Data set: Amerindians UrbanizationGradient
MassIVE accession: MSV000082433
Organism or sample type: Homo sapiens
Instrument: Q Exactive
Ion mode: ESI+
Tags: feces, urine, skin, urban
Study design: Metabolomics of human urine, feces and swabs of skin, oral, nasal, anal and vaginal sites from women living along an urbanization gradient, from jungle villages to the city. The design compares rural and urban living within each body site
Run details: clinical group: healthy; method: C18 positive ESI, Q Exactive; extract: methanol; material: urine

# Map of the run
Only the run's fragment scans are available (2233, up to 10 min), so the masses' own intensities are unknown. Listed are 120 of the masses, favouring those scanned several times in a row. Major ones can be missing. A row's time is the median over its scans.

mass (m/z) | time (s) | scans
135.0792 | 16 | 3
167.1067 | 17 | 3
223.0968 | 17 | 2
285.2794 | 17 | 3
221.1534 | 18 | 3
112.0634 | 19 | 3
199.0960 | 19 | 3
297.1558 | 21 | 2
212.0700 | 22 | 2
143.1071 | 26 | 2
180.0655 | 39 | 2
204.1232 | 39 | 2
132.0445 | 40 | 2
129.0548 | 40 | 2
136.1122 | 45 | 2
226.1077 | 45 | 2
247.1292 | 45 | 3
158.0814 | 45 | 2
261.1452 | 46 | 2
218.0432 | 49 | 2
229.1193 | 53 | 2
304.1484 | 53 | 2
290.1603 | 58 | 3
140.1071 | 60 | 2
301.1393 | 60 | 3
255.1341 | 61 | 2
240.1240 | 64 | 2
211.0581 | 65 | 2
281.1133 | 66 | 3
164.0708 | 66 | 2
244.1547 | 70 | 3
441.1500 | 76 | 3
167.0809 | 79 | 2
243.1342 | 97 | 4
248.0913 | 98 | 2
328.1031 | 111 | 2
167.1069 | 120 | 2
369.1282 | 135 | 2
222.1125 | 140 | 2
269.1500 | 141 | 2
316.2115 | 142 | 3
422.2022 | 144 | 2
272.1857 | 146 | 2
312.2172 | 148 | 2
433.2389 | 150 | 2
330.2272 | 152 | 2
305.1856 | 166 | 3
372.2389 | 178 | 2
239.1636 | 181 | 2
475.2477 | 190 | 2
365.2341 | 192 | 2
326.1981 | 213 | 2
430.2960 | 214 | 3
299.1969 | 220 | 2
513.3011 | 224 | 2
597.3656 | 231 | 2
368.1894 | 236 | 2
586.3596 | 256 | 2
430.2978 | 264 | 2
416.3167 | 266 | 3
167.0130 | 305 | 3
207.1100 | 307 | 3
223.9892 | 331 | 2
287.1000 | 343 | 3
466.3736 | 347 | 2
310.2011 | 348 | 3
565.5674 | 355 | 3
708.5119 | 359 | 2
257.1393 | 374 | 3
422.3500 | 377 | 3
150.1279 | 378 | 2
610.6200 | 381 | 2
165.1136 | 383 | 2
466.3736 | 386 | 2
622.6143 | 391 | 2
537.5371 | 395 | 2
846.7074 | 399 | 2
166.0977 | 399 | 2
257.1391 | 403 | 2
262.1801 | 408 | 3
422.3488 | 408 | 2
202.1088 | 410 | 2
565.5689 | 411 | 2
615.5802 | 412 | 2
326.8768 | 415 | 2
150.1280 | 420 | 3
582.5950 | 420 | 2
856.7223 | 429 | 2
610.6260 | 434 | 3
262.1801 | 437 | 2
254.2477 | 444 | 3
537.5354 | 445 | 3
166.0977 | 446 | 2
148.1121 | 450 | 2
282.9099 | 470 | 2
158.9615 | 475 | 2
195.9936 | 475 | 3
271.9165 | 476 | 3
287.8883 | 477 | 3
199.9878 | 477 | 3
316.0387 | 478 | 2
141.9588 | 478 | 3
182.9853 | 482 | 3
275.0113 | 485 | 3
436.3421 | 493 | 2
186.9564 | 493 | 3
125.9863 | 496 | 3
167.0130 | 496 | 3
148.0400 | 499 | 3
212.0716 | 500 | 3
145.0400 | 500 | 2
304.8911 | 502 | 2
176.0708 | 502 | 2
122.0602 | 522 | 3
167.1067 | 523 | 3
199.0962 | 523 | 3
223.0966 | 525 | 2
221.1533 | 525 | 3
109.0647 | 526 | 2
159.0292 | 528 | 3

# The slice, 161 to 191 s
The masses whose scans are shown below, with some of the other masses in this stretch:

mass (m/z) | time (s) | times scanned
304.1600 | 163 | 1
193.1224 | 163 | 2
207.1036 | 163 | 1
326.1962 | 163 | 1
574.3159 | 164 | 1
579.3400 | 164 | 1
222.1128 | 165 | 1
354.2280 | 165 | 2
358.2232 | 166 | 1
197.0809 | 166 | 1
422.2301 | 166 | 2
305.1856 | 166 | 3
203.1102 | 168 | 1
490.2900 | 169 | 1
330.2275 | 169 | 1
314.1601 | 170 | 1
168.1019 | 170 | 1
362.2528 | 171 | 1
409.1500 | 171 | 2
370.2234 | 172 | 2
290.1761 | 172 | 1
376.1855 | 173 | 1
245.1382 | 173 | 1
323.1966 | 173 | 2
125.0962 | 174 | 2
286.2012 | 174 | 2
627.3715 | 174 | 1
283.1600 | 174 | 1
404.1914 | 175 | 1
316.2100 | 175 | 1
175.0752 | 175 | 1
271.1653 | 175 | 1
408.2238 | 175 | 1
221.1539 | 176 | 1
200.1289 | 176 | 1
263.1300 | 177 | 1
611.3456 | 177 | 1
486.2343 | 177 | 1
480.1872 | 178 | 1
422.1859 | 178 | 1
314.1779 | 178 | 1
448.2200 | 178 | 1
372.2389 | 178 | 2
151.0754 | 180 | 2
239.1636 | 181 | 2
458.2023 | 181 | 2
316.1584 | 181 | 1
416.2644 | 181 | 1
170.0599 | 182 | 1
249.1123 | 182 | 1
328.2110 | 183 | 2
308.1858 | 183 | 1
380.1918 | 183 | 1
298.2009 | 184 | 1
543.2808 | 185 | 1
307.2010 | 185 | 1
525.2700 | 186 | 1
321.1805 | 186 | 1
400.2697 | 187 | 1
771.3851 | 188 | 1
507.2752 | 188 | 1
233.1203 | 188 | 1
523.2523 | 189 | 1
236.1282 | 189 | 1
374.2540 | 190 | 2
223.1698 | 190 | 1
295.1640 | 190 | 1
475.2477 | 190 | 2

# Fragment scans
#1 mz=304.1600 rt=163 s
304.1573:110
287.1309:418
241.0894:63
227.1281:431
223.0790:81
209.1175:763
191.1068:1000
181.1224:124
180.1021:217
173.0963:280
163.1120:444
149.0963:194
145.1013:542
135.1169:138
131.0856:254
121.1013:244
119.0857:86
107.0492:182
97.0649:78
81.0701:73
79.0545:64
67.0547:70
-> Ion formula probably C14H26NO4S+. A better scan would help confirm this.
Peaks: 67.0547 C5H7+; 79.0545 C6H7+; 81.0701 C6H9+; 97.0649 C6H9O+; 107.0492 C7H7O+; 119.0857 C9H11+; 121.1013 C9H13+ (loss of C5H13NO4S); 131.0856 C10H11+; 135.1169 C10H15+ (loss of C4H11NO4S); 145.1013 C11H13+; 149.0963 C10H13O+; 163.1120 C11H15O+; 173.0963 C12H13O+; 180.1021 C10H14NO2+; 181.1224 C11H17O2+ (loss of C3H9NO2S); 191.1068 C12H15O2+; 209.1175 C12H17O3+; 223.0790 C12H15O2S+; 227.1281 C12H19O4+ (loss of C2H7NS); 241.0894 C12H17O3S+; 287.1309 C14H23O4S+ (loss of NH3); 304.1573 C14H26NO4S+ precursor

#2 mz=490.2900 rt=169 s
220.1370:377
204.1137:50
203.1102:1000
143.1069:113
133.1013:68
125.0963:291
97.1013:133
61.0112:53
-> Ion formula probably C24H41N3NaO6+. This ion alone may not settle the call.

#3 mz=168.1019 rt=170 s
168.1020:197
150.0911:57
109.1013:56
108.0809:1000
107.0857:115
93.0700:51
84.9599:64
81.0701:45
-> C9H14NO2+; most likely C9H13NO2 as [M+H]+. No structure assigned.
Peaks: 81.0701 C6H9+ (loss of C3H5NO2); 93.0700 C7H9+ (loss of C2H5NO2); 107.0857 C8H11+ (loss of CH3NO2); 108.0809 C7H10N+ (loss of C2H4O2); 109.1013 C8H13+ (loss of CHNO2); 150.0911 C9H12NO+ (loss of H2O); 168.1020 C9H14NO2+ precursor

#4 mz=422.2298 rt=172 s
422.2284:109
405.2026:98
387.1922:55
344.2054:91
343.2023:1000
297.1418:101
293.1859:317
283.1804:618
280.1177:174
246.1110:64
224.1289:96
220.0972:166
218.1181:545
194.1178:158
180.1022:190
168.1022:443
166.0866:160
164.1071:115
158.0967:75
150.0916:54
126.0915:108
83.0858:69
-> C21H32N3O6+; most likely C21H31N3O6 as [M+H]+. No structure assigned. Class: Carboxylic acids and derivatives. A better scan would help confirm this.
Peaks: 83.0858 C6H11+; 126.0915 C7H12NO+; 150.0916 C9H12NO+; 158.0967 C11H12N+; 164.1071 C10H14NO+; 166.0866 C9H12NO2+; 168.1022 C9H14NO2+; 180.1022 C10H14NO2+; 194.1178 C11H16NO2+; 218.1181 C13H16NO2+; 220.0972 C12H14NO3+; 224.1289 C12H18NO3+ (loss of C9H14N2O3); 280.1177 C14H18NO5+ (loss of C7H14N2O); 283.1804 C18H23N2O+ (loss of C3H9NO5); 293.1859 C16H25N2O3+ (loss of C5H7NO3); 343.2023 C20H27N2O3+ (loss of CH5NO3); 387.1922 C21H27N2O5+ (loss of H2O + NH3); 405.2026 C21H29N2O6+ (loss of NH3); 422.2284 C21H32N3O6+ precursor

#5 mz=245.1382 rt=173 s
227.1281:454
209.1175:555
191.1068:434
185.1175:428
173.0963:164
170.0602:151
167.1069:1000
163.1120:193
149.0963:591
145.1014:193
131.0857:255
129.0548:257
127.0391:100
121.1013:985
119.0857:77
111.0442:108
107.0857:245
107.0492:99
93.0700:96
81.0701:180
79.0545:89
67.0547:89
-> C12H21O5+; most likely C12H20O5 as [M+H]+. No structure assigned.
Peaks: 67.0547 C5H7+ (loss of C7H14O5); 79.0545 C6H7+ (loss of C6H14O5); 81.0701 C6H9+ (loss of C6H12O5); 93.0700 C7H9+ (loss of C5H12O5); 107.0492 C7H7O+; 107.0857 C8H11+ (loss of C4H10O5); 111.0442 C6H7O2+ (loss of C6H14O3); 119.0857 C9H11+; 121.1013 C9H13+ (loss of C3H8O5); 127.0391 C6H7O3+ (loss of C6H14O2); 129.0548 C6H9O3+ (loss of C6H12O2); 131.0857 C10H11+; 145.1014 C11H13+; 149.0963 C10H13O+; 163.1120 C11H15O+; 167.1069 C10H15O2+ (loss of C2H6O3); 173.0963 C12H13O+; 185.1175 C10H17O3+ (loss of C2H4O2); 191.1068 C12H15O2+ (loss of 3 H2O); 209.1175 C12H17O3+ (loss of 2 H2O); 227.1281 C12H19O4+ (loss of H2O)
Possible structures for C12H20O5 [M+H]+ (probability): 6-[5-(carboxymethyl)oxolan-2-yl]hexanoic acid, O=C(O)CCCCCC1CCC(CC(=O)O)O1, p=0.11; none of these, p=0.89

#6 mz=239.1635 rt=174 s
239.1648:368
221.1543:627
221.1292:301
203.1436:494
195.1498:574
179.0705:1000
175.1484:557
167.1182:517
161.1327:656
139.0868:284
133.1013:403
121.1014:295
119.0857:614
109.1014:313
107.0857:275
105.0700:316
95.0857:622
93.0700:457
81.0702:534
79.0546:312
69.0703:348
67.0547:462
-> Composition C14H23O3+; not identified further.
Peaks: 67.0547 C5H7+ (loss of C9H16O3); 69.0703 C5H9+ (loss of C9H14O3); 79.0546 C6H7+ (loss of C8H16O3); 81.0702 C6H9+ (loss of C8H14O3); 93.0700 C7H9+ (loss of C7H14O3); 95.0857 C7H11+ (loss of C7H12O3); 105.0700 C8H9+ (loss of C6H14O3); 107.0857 C8H11+ (loss of C6H12O3); 109.1014 C8H13+ (loss of C6H10O3); 119.0857 C9H11+ (loss of C5H12O3); 121.1014 C9H13+ (loss of C5H10O3); 133.1013 C10H13+ (loss of C4H10O3); 161.1327 C12H17+ (loss of C2H6O3); 175.1484 C13H19+ (loss of CH2O2 + H2O); 203.1436 C14H19O+ (loss of 2 H2O); 221.1543 C14H21O2+ (loss of H2O); 239.1648 C14H23O3+ precursor

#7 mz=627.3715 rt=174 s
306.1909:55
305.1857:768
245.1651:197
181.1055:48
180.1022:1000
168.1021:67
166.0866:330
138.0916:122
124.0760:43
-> Low-mass fragments fit 138.0916 C8H12NO+.

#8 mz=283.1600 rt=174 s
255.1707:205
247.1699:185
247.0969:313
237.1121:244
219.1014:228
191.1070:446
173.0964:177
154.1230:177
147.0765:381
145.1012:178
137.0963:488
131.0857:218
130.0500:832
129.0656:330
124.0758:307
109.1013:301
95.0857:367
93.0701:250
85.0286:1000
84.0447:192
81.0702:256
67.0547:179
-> Low-mass fragments fit 154.1230 C9H16NO+, 147.0765 C5H11N2O3+, 84.0447 C4H6NO+, 81.0702 C6H9+, 67.0547 C5H7+. Commonly read as 84.0447 (glutamate or glutamine fragment), though other structures fit.

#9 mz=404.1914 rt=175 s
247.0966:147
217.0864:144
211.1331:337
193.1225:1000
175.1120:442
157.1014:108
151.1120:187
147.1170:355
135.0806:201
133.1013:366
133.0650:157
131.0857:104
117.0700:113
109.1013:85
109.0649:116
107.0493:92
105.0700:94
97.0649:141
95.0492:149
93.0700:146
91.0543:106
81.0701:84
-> C18H30NO9+; most likely C18H26O9 as [M+NH4]+. No structure assigned.
Peaks: 81.0701 C6H9+; 91.0543 C7H7+; 93.0700 C7H9+; 95.0492 C6H7O+; 97.0649 C6H9O+; 105.0700 C8H9+; 107.0493 C7H7O+; 109.0649 C7H9O+; 109.1013 C8H13+; 117.0700 C9H9+; 131.0857 C10H11+; 133.0650 C9H9O+; 133.1013 C10H13+; 135.0806 C9H11O+; 147.1170 C11H15+; 151.1120 C10H15O+; 157.1014 C12H13+; 175.1120 C12H15O+; 193.1225 C12H17O2+; 211.1331 C12H19O3+ (loss of C6H11NO6); 217.0864 C13H13O3+

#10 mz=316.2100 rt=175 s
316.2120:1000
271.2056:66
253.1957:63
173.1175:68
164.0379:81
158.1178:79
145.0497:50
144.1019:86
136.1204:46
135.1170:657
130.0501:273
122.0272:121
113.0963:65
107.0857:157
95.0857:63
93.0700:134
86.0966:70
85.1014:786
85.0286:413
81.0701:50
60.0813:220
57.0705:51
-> Tentatively the lipid CAR 9:1;O (C16H29NO5, [M+H]+).
Peaks: 57.0705 C4H9+; 60.0813 C3H10N+; 81.0701 C6H9+; 85.0286 C4H5O2+; 85.1014 C6H13+; 86.0966 C5H12N+; 93.0700 C7H9+; 95.0857 C7H11+; 107.0857 C8H11+; 113.0963 C7H13O+; 130.0501 C5H8NO3+ (loss of C11H22O2); 135.1170 C10H15+ (loss of C6H15NO5); 144.1019 C7H14NO2+ (loss of C9H16O3); 145.0497 C6H9O4+ (loss of C10H21NO); 158.1178 C8H16NO2+ (loss of C8H14O3); 173.1175 C9H17O3+ (loss of C7H13NO2); 316.2120 C16H30NO5+ precursor

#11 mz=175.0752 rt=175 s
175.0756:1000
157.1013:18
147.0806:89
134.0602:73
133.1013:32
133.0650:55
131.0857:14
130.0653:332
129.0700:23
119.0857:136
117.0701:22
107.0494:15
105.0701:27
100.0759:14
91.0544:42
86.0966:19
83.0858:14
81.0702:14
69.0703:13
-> Ion formula probably C11H11O2+.

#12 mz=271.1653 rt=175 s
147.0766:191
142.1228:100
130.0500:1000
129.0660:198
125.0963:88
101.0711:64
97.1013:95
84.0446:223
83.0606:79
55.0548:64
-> C13H23N2O4+; most likely C13H22N2O4 as [M+H]+. No structure assigned.
Peaks: 55.0548 C4H7+; 83.0606 C4H7N2+ (loss of C9H16O4); 84.0446 C4H6NO+ (loss of C9H17NO3); 97.1013 C7H13+ (loss of C6H10N2O4); 101.0711 C4H9N2O+ (loss of C9H14O3); 125.0963 C8H13O+ (loss of C5H10N2O3); 129.0660 C5H9N2O2+ (loss of C8H14O2); 130.0500 C5H8NO3+ (loss of C8H15NO); 142.1228 C8H16NO+ (loss of C5H7NO3); 147.0766 C5H11N2O3+ (loss of C8H12O)

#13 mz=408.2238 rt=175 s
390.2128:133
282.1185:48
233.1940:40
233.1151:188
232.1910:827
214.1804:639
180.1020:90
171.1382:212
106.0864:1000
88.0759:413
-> C18H34NO9+; most likely C18H33NO9 as [M+H]+. No structure assigned.
Peaks: 88.0759 C4H10NO+; 106.0864 C4H12NO2+; 171.1382 C10H19O2+; 180.1020 C10H14NO2+; 214.1804 C12H24NO2+ (loss of C6H10O7); 232.1910 C12H26NO3+ (loss of C6H8O6); 282.1185 C10H20NO8+ (loss of C8H14O); 390.2128 C18H32NO8+ (loss of H2O)
Possible structures for C18H33NO9 [M+H]+ (probability): CCCCCCCC(=O)N(CCO)CCOC1OC(C(=O)O)C(O)C(O)C1O (in silico), p=0.22; none of these, p=0.78

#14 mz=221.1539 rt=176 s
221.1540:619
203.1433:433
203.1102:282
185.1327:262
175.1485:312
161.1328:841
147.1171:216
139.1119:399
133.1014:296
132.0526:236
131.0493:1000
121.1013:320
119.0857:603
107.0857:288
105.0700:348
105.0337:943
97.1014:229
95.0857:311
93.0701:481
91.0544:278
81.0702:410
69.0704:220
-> Composition C14H21O2+; not identified further.
Peaks: 69.0704 C5H9+ (loss of C9H12O2); 81.0702 C6H9+ (loss of C8H12O2); 91.0544 C7H7+ (loss of C7H14O2); 93.0701 C7H9+ (loss of C7H12O2); 95.0857 C7H11+ (loss of C7H10O2); 97.1014 C7H13+ (loss of C7H8O2); 105.0337 C7H5O+ (loss of C7H16O); 105.0700 C8H9+ (loss of C6H12O2); 107.0857 C8H11+ (loss of C6H10O2); 119.0857 C9H11+ (loss of C5H10O2); 121.1013 C9H13+ (loss of C5H8O2); 133.1014 C10H13+ (loss of C4H8O2); 139.1119 C9H15O+ (loss of C5H6O); 147.1171 C11H15+ (loss of C3H6O2); 161.1328 C12H17+ (loss of C2H4O2); 175.1485 C13H19+ (loss of CH2O2); 185.1327 C14H17+ (loss of 2 H2O); 203.1433 C14H19O+ (loss of H2O); 221.1540 C14H21O2+ precursor

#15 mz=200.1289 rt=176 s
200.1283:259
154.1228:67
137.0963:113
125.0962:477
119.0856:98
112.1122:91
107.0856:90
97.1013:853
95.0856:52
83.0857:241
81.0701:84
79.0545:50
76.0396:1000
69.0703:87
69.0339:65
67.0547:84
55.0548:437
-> Level 3: related to the [M+H-H2O]+ ion of 3-hydroxynonanoyl glycine, CCCCCCC(O)CC(=O)NCC(=O)O, with -CH2 (-14.0157 Da). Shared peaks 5, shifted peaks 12. Ion formula C10H18NO3+. Treat the relationship as a lead only.
Peaks: 55.0548 C4H7+ (loss of C6H11NO3); 67.0547 C5H7+ (loss of C5H11NO3); 69.0339 C4H5O+ (loss of C6H13NO2); 69.0703 C5H9+ (loss of C5H9NO3); 76.0396 C2H6NO2+ (loss of C8H12O); 79.0545 C6H7+ (loss of C4H11NO3); 81.0701 C6H9+ (loss of C4H9NO3); 83.0857 C6H11+ (loss of C4H7NO3); 95.0856 C7H11+ (loss of C3H7NO3); 97.1013 C7H13+ (loss of C3H5NO3); 107.0856 C8H11+ (loss of C2H7NO3); 119.0856 C9H11+; 125.0962 C8H13O+ (loss of C2H5NO2); 154.1228 C9H16NO+ (loss of CH2O2); 200.1283 C10H18NO3+ precursor

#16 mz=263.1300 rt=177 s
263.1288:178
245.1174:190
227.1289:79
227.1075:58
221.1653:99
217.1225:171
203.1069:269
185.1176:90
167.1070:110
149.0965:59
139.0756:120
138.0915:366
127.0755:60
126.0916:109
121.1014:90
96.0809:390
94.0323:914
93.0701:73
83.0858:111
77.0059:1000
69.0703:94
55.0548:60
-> Composition C15H19O4+; not identified further. Much of the strong signal is not assigned to this ion.

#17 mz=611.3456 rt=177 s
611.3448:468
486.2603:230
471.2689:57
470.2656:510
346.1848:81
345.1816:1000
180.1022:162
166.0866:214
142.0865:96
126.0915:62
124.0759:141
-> C33H47N4O7+; most likely C33H46N4O7 as [M+H]+. No structure assigned. Class: Tetrapyrroles and derivatives.
Peaks: 124.0759 C7H10NO+; 126.0915 C7H12NO+; 142.0865 C7H12NO2+; 166.0866 C9H12NO2+; 180.1022 C10H14NO2+; 345.1816 C19H25N2O4+; 470.2656 C26H36N3O5+ (loss of C7H11NO2); 486.2603 C26H36N3O6+ (loss of C7H11NO); 611.3448 C33H47N4O7+ precursor
Possible structures for C33H46N4O7 [M+H]+ (probability): CCC1C(C=C2NC(Cc3[nH]c(CC4NC(=O)C(C(C)O)=C4C)c(C)c3CCC(=O)O)=C(CCC(=O)O)C2C)NC(=O)C1C, p=0.09; CCC1C(CC2=NC(Cc3[nH]c(CC4NC(=O)C(CCO)=C4C)c(C)c3CCC(=O)O)C(CCC(=O)O)=C2C)NC(=O)C1C (in silico), p=0.07; CCC1=C(C)C(Cc2[nH]c(Cc3[nH]c(CC4NC(=O)C(C)C4CCO)c(C)c3CCC(=O)O)c(CCC(=O)O)c2C)NC1=O (in silico), p=0.04; none of these, p=0.80

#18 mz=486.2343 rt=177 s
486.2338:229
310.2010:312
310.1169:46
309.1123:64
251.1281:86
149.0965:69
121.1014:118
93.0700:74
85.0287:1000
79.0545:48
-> Composition C23H36NO10+; not identified further.
Peaks: 79.0545 C6H7+; 85.0287 C4H5O2+; 93.0700 C7H9+; 121.1014 C9H13+; 149.0965 C10H13O+; 251.1281 C14H19O4+; 310.2010 C17H28NO4+ (loss of C6H8O6); 486.2338 C23H36NO10+ precursor

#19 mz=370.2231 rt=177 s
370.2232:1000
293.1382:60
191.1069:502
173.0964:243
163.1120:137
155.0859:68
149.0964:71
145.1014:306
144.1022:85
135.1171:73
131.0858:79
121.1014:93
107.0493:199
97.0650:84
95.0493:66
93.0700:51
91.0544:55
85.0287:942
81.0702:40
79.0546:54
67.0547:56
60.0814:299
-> Level 3: CAR 12:3;O2 | C19H31NO6 | [M+H]+.
Peaks: 60.0814 C3H10N+; 67.0547 C5H7+; 79.0546 C6H7+; 81.0702 C6H9+; 85.0287 C4H5O2+; 91.0544 C7H7+; 93.0700 C7H9+; 95.0493 C6H7O+; 97.0650 C6H9O+; 107.0493 C7H7O+; 121.1014 C9H13+; 131.0858 C10H11+; 135.1171 C10H15+; 144.1022 C7H14NO2+; 145.1014 C11H13+; 149.0964 C10H13O+; 155.0859 C12H11+; 163.1120 C11H15O+; 173.0964 C12H13O+; 191.1069 C12H15O2+ (loss of C7H17NO4); 293.1382 C16H21O5+; 370.2232 C19H32NO6+ precursor

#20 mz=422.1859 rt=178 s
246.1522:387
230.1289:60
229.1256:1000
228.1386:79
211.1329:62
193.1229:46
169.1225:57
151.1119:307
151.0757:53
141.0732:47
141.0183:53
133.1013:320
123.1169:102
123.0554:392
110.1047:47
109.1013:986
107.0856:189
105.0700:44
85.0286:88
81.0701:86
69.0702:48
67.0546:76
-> Mass differences fit C6H8O6 to 246.1522. Low-mass fragments fit 133.1013 C10H13+, 123.1169 C9H15+, 109.1013 C8H13+, 107.0856 C8H11+, 85.0286 C4H5O2+, 81.0701 C6H9+, 67.0546 C5H7+.

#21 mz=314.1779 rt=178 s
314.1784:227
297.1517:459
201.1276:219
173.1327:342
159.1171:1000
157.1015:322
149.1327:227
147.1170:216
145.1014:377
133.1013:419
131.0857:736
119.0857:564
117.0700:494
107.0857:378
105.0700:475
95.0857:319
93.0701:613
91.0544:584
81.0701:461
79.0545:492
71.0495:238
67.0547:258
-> Ion formula probably C16H28NO3S+. A better scan would help confirm this.
Peaks: 67.0547 C5H7+; 71.0495 C4H7O+; 79.0545 C6H7+; 81.0701 C6H9+; 91.0544 C7H7+; 93.0701 C7H9+; 95.0857 C7H11+; 105.0700 C8H9+; 107.0857 C8H11+; 117.0700 C9H9+; 119.0857 C9H11+ (loss of C7H17NO3S); 131.0857 C10H11+; 133.1013 C10H13+ (loss of C6H15NO3S); 145.1014 C11H13+; 147.1170 C11H15+ (loss of C5H13NO3S); 149.1327 C11H17+ (loss of C5H11NO3S); 157.1015 C12H13+; 159.1171 C12H15+; 173.1327 C13H17+; 201.1276 C14H17O+; 297.1517 C16H25O3S+ (loss of NH3); 314.1784 C16H28NO3S+ precursor

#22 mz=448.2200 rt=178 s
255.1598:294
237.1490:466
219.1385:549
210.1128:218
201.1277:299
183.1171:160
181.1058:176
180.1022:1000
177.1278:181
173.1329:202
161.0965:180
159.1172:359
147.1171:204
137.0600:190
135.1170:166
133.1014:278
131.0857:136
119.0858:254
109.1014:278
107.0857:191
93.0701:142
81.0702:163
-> Low-mass fragments fit 173.1329 C13H17+, 159.1172 C12H15+, 147.1171 C11H15+, 135.1170 C10H15+, 133.1014 C10H13+, 131.0857 C10H11+, 119.0858 C9H11+, 109.1014 C8H13+, 107.0857 C8H11+, 93.0701 C7H9+, 81.0702 C6H9+. Formula candidates: C20H34NO10+, score 0.24.

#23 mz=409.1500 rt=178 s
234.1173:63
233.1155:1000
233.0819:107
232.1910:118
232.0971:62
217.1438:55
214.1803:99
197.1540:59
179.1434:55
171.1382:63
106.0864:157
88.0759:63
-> C20H25O9+; most likely C20H24O9 as [M+H]+. No structure assigned.

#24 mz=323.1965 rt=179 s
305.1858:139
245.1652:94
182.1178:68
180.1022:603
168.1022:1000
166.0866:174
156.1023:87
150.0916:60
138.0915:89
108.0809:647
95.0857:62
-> Ion formula probably C17H27N2O4+.
Peaks: 95.0857 C7H11+; 108.0809 C7H10N+; 138.0915 C8H12NO+ (loss of C9H15NO3); 150.0916 C9H12NO+ (loss of C8H15NO3); 156.1023 C8H14NO2+ (loss of C9H13NO2); 166.0866 C9H12NO2+ (loss of C8H15NO2); 168.1022 C9H14NO2+ (loss of C8H13NO2); 180.1022 C10H14NO2+ (loss of C7H13NO2); 182.1178 C10H16NO2+ (loss of C7H11NO2); 245.1652 C15H21N2O+ (loss of C2H6O3); 305.1858 C17H25N2O3+ (loss of H2O)

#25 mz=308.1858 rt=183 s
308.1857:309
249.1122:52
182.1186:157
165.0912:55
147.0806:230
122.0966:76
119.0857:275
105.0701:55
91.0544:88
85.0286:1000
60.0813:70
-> Ion formula probably C17H26NO4+.
Peaks: 60.0813 C3H10N+; 85.0286 C4H5O2+; 91.0544 C7H7+; 105.0701 C8H9+; 119.0857 C9H11+ (loss of C8H15NO4); 122.0966 C8H12N+ (loss of C9H14O4); 147.0806 C10H11O+ (loss of C7H15NO3); 165.0912 C10H13O2+ (loss of C7H13NO2); 182.1186 C10H16NO2+ (loss of C7H10O2); 249.1122 C14H17O4+ (loss of C3H9N); 308.1857 C17H26NO4+ precursor

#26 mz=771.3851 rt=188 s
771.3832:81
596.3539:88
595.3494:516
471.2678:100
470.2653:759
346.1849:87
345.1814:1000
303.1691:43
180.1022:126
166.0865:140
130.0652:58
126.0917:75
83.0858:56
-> Low-mass fragments fit 130.0652 C9H8N+, 126.0917 C7H12NO+, 83.0858 C6H11+.

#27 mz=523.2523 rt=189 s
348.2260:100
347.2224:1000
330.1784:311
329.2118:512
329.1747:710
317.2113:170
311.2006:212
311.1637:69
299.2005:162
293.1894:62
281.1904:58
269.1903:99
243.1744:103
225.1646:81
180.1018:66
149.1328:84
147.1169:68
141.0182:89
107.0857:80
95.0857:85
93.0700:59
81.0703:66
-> C27H39O10+; most likely C27H38O10 as [M+H]+. No structure assigned.
Peaks: 81.0703 C6H9+; 93.0700 C7H9+; 95.0857 C7H11+; 107.0857 C8H11+; 141.0182 C6H5O4+; 147.1169 C11H15+; 149.1328 C11H17+; 225.1646 C17H21+; 243.1744 C17H23O+; 269.1903 C19H25O+; 281.1904 C20H25O+; 293.1894 C21H25O+; 299.2005 C20H27O2+; 311.1637 C20H23O3+; 311.2006 C21H27O2+; 317.2113 C20H29O3+; 329.1747 C20H25O4+ (loss of C7H14O6); 329.2118 C21H29O3+ (loss of C6H10O7); 347.2224 C21H31O4+ (loss of C6H8O6)

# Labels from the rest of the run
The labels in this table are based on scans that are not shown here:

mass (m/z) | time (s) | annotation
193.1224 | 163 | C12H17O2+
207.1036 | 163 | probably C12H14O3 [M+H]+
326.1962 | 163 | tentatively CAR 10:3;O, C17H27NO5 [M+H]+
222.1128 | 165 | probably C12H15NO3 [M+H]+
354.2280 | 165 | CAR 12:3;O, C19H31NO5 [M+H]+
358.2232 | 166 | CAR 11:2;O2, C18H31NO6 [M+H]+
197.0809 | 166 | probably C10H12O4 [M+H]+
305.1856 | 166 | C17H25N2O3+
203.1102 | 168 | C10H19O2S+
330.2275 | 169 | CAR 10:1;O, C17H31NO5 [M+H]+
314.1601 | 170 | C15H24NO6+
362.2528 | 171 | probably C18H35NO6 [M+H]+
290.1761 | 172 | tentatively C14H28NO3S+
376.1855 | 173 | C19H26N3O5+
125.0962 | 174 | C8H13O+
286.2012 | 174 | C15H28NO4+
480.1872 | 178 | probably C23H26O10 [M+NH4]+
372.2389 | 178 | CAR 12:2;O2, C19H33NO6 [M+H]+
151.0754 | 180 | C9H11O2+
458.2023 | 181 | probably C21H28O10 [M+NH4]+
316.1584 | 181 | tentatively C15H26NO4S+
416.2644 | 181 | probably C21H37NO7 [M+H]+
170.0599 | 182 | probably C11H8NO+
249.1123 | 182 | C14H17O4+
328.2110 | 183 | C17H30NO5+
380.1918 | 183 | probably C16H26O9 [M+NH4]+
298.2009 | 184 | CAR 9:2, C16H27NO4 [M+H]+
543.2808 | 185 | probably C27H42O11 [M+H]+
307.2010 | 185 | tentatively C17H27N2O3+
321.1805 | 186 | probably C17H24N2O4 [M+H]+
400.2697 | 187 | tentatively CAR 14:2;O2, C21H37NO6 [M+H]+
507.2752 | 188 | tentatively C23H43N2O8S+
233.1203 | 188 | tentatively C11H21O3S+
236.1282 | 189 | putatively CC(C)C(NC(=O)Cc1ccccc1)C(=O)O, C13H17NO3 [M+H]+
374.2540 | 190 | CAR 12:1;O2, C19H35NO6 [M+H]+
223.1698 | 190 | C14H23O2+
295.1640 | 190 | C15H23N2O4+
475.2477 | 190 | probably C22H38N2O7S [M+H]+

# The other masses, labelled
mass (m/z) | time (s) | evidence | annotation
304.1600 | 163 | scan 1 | tentatively C14H26NO4S+
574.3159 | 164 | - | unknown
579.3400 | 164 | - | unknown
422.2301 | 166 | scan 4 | probably C21H31N3O6 [M+H]+
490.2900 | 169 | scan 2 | tentatively C24H41N3NaO6+
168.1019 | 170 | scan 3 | probably C9H13NO2 [M+H]+
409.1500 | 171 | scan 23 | probably C20H24O9 [M+H]+
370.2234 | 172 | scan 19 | CAR 12:3;O2, C19H31NO6 [M+H]+
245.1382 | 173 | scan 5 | probably C12H20O5 [M+H]+
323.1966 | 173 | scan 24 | tentatively C17H27N2O4+
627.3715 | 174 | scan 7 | unknown
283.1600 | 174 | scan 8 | unknown
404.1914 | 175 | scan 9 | probably C18H26O9 [M+NH4]+
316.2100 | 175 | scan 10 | tentatively CAR 9:1;O, C16H29NO5 [M+H]+
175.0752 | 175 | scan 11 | tentatively C11H11O2+
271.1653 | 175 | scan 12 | probably C13H22N2O4 [M+H]+
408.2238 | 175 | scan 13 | probably C18H33NO9 [M+H]+
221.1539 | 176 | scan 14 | C14H21O2+
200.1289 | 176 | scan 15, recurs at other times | C10H18NO3+ (perhaps background, or a peak's tail)
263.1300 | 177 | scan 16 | probably C15H19O4+ (the spectrum may be mixed)
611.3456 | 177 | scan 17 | probably C33H46N4O7 [M+H]+
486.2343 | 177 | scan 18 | C23H36NO10+
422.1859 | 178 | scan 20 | unknown
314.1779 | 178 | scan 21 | tentatively C16H28NO3S+
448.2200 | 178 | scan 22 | unknown
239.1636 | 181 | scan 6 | C14H23O3+
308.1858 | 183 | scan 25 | tentatively C17H26NO4+
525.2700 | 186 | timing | probably [M+H-H2O]+ of the molecule that gives 543.2808 (C27H42O11)
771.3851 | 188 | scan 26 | unknown
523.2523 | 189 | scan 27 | probably C27H38O10 [M+H]+

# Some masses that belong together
- At 185 s, 2 masses probably come from one molecule, C27H42O11: 543.2808 [M+H]+ and 525.2700 [M+H-H2O]+.